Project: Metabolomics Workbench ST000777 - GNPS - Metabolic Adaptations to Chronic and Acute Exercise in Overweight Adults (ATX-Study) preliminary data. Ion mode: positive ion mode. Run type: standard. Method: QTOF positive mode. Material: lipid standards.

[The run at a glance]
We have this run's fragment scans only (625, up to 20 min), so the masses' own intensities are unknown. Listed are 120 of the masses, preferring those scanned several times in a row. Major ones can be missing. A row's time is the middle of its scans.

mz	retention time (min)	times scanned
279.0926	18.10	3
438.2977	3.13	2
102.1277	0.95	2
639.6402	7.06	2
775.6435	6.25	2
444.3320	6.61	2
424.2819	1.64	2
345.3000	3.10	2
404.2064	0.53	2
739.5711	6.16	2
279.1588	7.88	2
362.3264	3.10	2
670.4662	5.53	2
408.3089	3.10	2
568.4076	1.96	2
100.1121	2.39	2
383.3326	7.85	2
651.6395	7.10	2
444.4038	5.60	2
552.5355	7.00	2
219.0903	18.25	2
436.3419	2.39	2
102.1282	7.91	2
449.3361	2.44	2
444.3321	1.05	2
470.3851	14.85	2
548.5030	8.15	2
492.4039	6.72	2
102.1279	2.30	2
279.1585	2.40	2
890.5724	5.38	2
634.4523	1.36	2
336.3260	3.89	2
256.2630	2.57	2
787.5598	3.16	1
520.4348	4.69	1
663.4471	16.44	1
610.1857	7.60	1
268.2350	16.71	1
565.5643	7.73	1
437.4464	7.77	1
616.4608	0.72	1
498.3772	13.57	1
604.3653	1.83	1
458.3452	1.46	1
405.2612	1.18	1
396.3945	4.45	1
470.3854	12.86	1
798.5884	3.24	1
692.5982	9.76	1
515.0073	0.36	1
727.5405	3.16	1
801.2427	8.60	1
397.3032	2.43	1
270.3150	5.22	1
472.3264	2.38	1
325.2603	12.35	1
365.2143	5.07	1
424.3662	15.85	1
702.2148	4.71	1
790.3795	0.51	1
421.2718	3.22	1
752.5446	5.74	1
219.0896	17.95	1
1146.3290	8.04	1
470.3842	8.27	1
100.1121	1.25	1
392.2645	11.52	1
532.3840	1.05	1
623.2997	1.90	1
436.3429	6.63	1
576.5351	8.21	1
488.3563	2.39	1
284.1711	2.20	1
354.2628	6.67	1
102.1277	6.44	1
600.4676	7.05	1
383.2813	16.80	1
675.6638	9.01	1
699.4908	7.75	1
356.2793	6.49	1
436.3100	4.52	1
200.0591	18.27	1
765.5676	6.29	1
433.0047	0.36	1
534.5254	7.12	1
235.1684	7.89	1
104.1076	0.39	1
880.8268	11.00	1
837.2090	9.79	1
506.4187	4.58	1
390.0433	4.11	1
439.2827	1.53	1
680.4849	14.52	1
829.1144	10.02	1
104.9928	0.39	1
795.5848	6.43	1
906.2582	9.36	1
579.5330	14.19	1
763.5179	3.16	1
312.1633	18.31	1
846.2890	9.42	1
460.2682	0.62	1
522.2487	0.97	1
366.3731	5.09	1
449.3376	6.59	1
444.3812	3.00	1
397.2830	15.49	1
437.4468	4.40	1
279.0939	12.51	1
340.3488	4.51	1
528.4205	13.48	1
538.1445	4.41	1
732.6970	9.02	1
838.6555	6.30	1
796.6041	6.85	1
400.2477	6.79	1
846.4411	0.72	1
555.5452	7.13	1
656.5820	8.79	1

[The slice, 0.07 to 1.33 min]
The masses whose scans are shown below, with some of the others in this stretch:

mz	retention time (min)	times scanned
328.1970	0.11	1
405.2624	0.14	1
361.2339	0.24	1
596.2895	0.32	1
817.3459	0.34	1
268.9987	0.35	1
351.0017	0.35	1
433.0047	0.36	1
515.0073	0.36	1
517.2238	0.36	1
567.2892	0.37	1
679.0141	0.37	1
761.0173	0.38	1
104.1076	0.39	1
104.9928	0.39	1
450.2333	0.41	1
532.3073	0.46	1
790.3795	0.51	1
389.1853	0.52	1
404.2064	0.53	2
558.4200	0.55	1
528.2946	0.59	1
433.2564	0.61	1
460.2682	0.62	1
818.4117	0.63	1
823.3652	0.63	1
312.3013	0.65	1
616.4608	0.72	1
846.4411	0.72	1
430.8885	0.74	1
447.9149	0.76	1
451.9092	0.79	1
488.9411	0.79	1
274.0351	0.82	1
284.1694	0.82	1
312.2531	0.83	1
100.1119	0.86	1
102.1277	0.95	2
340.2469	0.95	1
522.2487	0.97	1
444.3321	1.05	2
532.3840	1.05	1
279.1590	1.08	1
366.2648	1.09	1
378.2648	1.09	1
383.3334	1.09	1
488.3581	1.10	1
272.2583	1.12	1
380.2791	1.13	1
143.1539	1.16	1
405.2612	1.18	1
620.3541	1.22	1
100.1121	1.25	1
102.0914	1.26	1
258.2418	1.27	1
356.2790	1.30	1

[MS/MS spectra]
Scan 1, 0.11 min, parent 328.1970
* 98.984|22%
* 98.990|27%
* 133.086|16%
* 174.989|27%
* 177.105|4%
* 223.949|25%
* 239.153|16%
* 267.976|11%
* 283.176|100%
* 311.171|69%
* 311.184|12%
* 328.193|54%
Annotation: Candidate ion formulas, none certain: C13H30NO8+ 0.27. Precursor loses NH3 to 311.171, CH3NO to 283.176.

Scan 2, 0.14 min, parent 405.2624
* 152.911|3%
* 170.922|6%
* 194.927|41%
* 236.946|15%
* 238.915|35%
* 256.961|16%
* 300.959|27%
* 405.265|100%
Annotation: Best ion formula, uncertain: C22H38NaO5+. Another ion of the same compound would help confirm this. Much of the strong signal is not assigned to this ion.

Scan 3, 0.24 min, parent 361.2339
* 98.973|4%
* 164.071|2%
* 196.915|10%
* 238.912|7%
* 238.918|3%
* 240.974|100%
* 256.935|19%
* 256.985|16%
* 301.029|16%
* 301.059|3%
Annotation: Best ion formula, uncertain: C20H34NaO4+. Another ion of the same compound would help confirm this. Much of the strong signal is not assigned to this ion.

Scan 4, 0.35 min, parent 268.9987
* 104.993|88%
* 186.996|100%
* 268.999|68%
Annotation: Likely salt cluster ion: C6H9O6Na4+.

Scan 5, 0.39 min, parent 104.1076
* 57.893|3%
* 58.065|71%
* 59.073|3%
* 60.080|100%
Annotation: Candidate ion formulas, none certain: C5H14NO+ 0.17. Precursor loses C2H6O to 58.065. Low-mass fragments fit 60.080 C3H10N+, 58.065 C3H8N+.

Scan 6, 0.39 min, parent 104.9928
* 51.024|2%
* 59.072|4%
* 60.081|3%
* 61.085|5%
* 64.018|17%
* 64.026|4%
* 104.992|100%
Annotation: Not annotated.

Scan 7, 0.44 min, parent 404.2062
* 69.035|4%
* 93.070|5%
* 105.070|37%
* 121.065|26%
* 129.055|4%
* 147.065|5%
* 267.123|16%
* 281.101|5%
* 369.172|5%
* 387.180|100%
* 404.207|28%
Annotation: C22H30NO6+; most likely C22H26O6 as [M+NH4]+. No structure assigned.
Structure candidates for C22H26O6 [M+NH4]+, most likely first:
  0.47 Cc1ccc(C2OC3COC(c4ccc(C)cc4)OC3C(C(O)CO)O2)cc1
  0.06 Cc1cccc(C2OC3COC(c4cccc(C)c4)OC3C(C(O)CO)O2)c1
  0.05 Cc1ccccc1C1OC2COC(c3ccccc3C)OC2C(C(O)CO)O1
  0.04 Cc1ccc(C2OCC(C3OC(c4ccc(C)cc4)OC3C(O)CO)O2)cc1
  0.38 none of these
Annotated peaks:
  93.070 C7H9+
  105.070 C8H9+
  121.065 C8H9O+
  147.065 C6H11O4+
  267.123 C14H19O5+
  281.101 C14H17O6+
  369.172 C22H25O5+ (loss of H2O + NH3)
  387.180 C22H27O6+ (loss of NH3)
  404.207 C22H30NO6+ precursor

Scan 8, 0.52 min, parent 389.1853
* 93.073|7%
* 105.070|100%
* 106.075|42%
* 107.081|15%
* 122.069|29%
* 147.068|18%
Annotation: Candidate ion formulas, none certain: C24H25N2O3+ 0.48. Low-mass fragments fit 105.070 C8H9+.

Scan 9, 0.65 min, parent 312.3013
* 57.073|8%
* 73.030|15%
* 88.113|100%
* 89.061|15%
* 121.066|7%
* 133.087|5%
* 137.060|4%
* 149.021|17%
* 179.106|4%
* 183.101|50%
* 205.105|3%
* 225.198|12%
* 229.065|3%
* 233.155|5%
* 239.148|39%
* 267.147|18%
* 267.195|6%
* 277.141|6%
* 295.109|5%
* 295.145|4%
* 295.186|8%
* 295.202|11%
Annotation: Low-mass fragments fit 89.061 C4H9O2+, 88.113 C5H14N+.

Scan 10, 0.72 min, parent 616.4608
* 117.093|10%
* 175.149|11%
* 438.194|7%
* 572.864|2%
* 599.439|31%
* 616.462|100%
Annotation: [M+NH4]+ of C30H62O11; best candidate, uncertain: PPG (10), CC(O)COC(C)COC(C)COC(C)COC(C)COC(C)COC(C)COC(C)COC(C)COC(C)CO. Class: Organooxygen compounds. A better scan would help confirm this.
Structure candidates for C30H62O11 [M+NH4]+, most likely first:
  0.63 PPG (10), CC(O)COC(C)COC(C)COC(C)COC(C)COC(C)COC(C)COC(C)COC(C)COC(C)CO
  0.06 CC(O)COC(C)COC(C)COC(C)COC(C)COCC(C)OCC(C)OCC(C)OCC(C)OCC(C)O
  0.31 none of these
Annotated peaks:
  175.149 C13H19+
  599.439 C30H63O11+ (loss of NH3)
  616.462 C30H66NO11+ precursor

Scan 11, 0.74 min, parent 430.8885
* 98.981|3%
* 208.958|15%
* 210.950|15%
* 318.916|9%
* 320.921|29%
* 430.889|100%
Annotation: Likely inorganic or metal-containing ion.

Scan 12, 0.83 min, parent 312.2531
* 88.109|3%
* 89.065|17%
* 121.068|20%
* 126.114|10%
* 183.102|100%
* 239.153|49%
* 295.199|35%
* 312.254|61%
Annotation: [M+NH4]+ of C18H30O3, probably NP-40, CC(C)(C)CC(C)(C)c1ccc(OCCOCCO)cc1.

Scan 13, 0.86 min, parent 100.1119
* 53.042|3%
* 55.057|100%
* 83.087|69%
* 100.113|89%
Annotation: Composition C6H14N+; not identified further.

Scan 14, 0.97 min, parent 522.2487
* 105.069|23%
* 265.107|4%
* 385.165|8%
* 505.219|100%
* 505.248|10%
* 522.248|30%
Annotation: Candidate ion formulas, none certain: C30H36NO7+ 0.37.

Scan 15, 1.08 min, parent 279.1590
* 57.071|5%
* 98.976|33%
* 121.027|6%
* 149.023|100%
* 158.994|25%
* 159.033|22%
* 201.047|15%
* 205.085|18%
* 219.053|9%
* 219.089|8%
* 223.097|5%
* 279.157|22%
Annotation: Likely calcium adduct ion: CaC10H27N2O4+.

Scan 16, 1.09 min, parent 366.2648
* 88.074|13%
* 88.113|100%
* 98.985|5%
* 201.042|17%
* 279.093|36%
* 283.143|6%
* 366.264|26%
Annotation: Best ion formula, uncertain: C21H36NO4+. A better scan would help confirm this.
Annotated peaks:
  88.113 C5H14N+
  366.264 C21H36NO4+ precursor

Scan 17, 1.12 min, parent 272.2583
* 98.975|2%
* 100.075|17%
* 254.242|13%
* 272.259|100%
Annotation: A weak lead: SPB 16:1;O2, C16H33NO2, [M+H]+.
Annotated peaks:
  100.075 C5H10NO+
  272.259 C16H34NO2+ precursor

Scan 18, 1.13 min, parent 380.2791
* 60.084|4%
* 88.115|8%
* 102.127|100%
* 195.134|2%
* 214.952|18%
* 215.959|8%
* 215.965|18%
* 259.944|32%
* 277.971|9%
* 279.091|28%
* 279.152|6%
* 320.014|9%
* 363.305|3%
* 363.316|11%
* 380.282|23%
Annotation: Best ion formula, uncertain: C22H38NO4+. A better scan would help confirm this.

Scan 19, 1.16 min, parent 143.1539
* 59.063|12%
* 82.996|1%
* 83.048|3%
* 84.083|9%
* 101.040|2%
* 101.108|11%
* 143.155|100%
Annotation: Best ion formula, uncertain: C8H19N2+. A better scan would help confirm this.

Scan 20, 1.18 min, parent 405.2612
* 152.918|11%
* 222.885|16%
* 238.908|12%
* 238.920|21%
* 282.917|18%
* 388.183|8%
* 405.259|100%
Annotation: Best ion formula, uncertain: C22H38NaO5+. Another ion of the same compound would help confirm this.

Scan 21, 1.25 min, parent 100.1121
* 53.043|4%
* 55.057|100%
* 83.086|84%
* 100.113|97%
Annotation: Composition C6H14N+; not identified further.

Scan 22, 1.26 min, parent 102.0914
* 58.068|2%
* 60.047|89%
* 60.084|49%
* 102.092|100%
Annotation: Best ion formula, uncertain: C5H12NO+.

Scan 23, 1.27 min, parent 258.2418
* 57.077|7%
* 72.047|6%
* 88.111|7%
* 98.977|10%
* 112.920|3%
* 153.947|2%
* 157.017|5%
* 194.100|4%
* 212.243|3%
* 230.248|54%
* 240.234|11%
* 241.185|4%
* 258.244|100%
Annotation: Best ion formula, uncertain: C15H32NO2+.
Annotated peaks:
  88.111 C5H14N+
  230.248 C14H32NO+ (loss of CO)
  240.234 C15H30NO+ (loss of H2O)
  258.244 C15H32NO2+ precursor

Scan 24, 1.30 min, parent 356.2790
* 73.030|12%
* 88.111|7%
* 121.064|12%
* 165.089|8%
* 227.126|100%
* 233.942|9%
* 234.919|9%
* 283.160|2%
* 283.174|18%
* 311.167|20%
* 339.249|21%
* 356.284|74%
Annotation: Candidate ion formulas, none certain: C20H38NO4+ 0.82. If C20H38NO4+: fragments: 227.126 C12H19O4+, 121.064 C8H9O+.

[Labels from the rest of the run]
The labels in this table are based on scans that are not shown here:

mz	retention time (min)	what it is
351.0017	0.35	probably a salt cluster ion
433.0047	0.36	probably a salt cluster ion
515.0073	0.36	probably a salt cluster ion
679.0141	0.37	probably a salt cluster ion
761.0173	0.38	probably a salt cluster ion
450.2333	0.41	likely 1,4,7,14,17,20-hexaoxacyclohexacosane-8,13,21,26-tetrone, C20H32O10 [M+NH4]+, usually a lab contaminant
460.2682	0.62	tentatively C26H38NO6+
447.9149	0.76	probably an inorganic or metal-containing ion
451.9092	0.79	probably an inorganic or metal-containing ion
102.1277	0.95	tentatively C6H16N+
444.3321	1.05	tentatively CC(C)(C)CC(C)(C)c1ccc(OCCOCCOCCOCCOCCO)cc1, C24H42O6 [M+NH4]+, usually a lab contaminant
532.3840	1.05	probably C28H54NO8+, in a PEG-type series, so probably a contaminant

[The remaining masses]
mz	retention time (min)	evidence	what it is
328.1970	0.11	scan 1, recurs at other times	not assigned (perhaps background, or a peak's tail)
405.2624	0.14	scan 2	tentatively C22H38NaO5+ (the spectrum may be mixed)
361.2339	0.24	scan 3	tentatively C20H34NaO4+ (the spectrum may be mixed)
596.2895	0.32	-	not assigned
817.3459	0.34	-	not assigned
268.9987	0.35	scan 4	probably a salt cluster ion
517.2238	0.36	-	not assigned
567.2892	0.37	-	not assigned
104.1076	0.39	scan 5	not assigned
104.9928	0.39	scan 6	not assigned
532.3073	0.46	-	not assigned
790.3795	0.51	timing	probably [2M+NH4]+ of the molecule that gives 404.2064 (C22H26O6)
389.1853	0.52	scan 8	not assigned
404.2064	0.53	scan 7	probably C22H26O6 [M+NH4]+
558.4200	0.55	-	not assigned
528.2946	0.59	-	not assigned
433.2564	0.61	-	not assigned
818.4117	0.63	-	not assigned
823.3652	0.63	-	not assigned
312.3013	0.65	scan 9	not assigned
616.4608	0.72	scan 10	tentatively PPG (10), C30H62O11 [M+NH4]+, usually a lab contaminant
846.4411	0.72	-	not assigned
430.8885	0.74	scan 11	probably an inorganic or metal-containing ion
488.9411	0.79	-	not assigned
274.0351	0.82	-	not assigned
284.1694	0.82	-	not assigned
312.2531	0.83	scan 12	likely NP-40, C18H30O3 [M+NH4]+, usually a lab contaminant
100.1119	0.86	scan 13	probably C6H14N+
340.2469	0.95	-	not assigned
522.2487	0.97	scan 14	not assigned
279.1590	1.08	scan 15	probably a calcium adduct ion
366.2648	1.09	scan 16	tentatively C21H36NO4+
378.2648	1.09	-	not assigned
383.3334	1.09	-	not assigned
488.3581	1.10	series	likely an ethoxylated polymer, one of a series 44.026 Da apart in neutral mass
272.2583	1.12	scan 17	tentatively SPB 16:1;O2, C16H33NO2 [M+H]+
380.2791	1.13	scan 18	tentatively C22H38NO4+
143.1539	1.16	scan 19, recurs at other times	tentatively C8H19N2+ (perhaps background, or a peak's tail)
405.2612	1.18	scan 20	tentatively C22H38NaO5+
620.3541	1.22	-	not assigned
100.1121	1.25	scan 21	probably C6H14N+
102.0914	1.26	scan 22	tentatively C5H12NO+
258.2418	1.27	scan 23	tentatively C15H32NO2+
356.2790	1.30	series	likely an ethoxylated polymer, one of a series 44.026 Da apart in neutral mass

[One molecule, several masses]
- At 0.53 min, 2 masses probably come from one molecule, C22H26O6: 404.2064 [M+NH4]+ and 790.3795 [2M+NH4]+.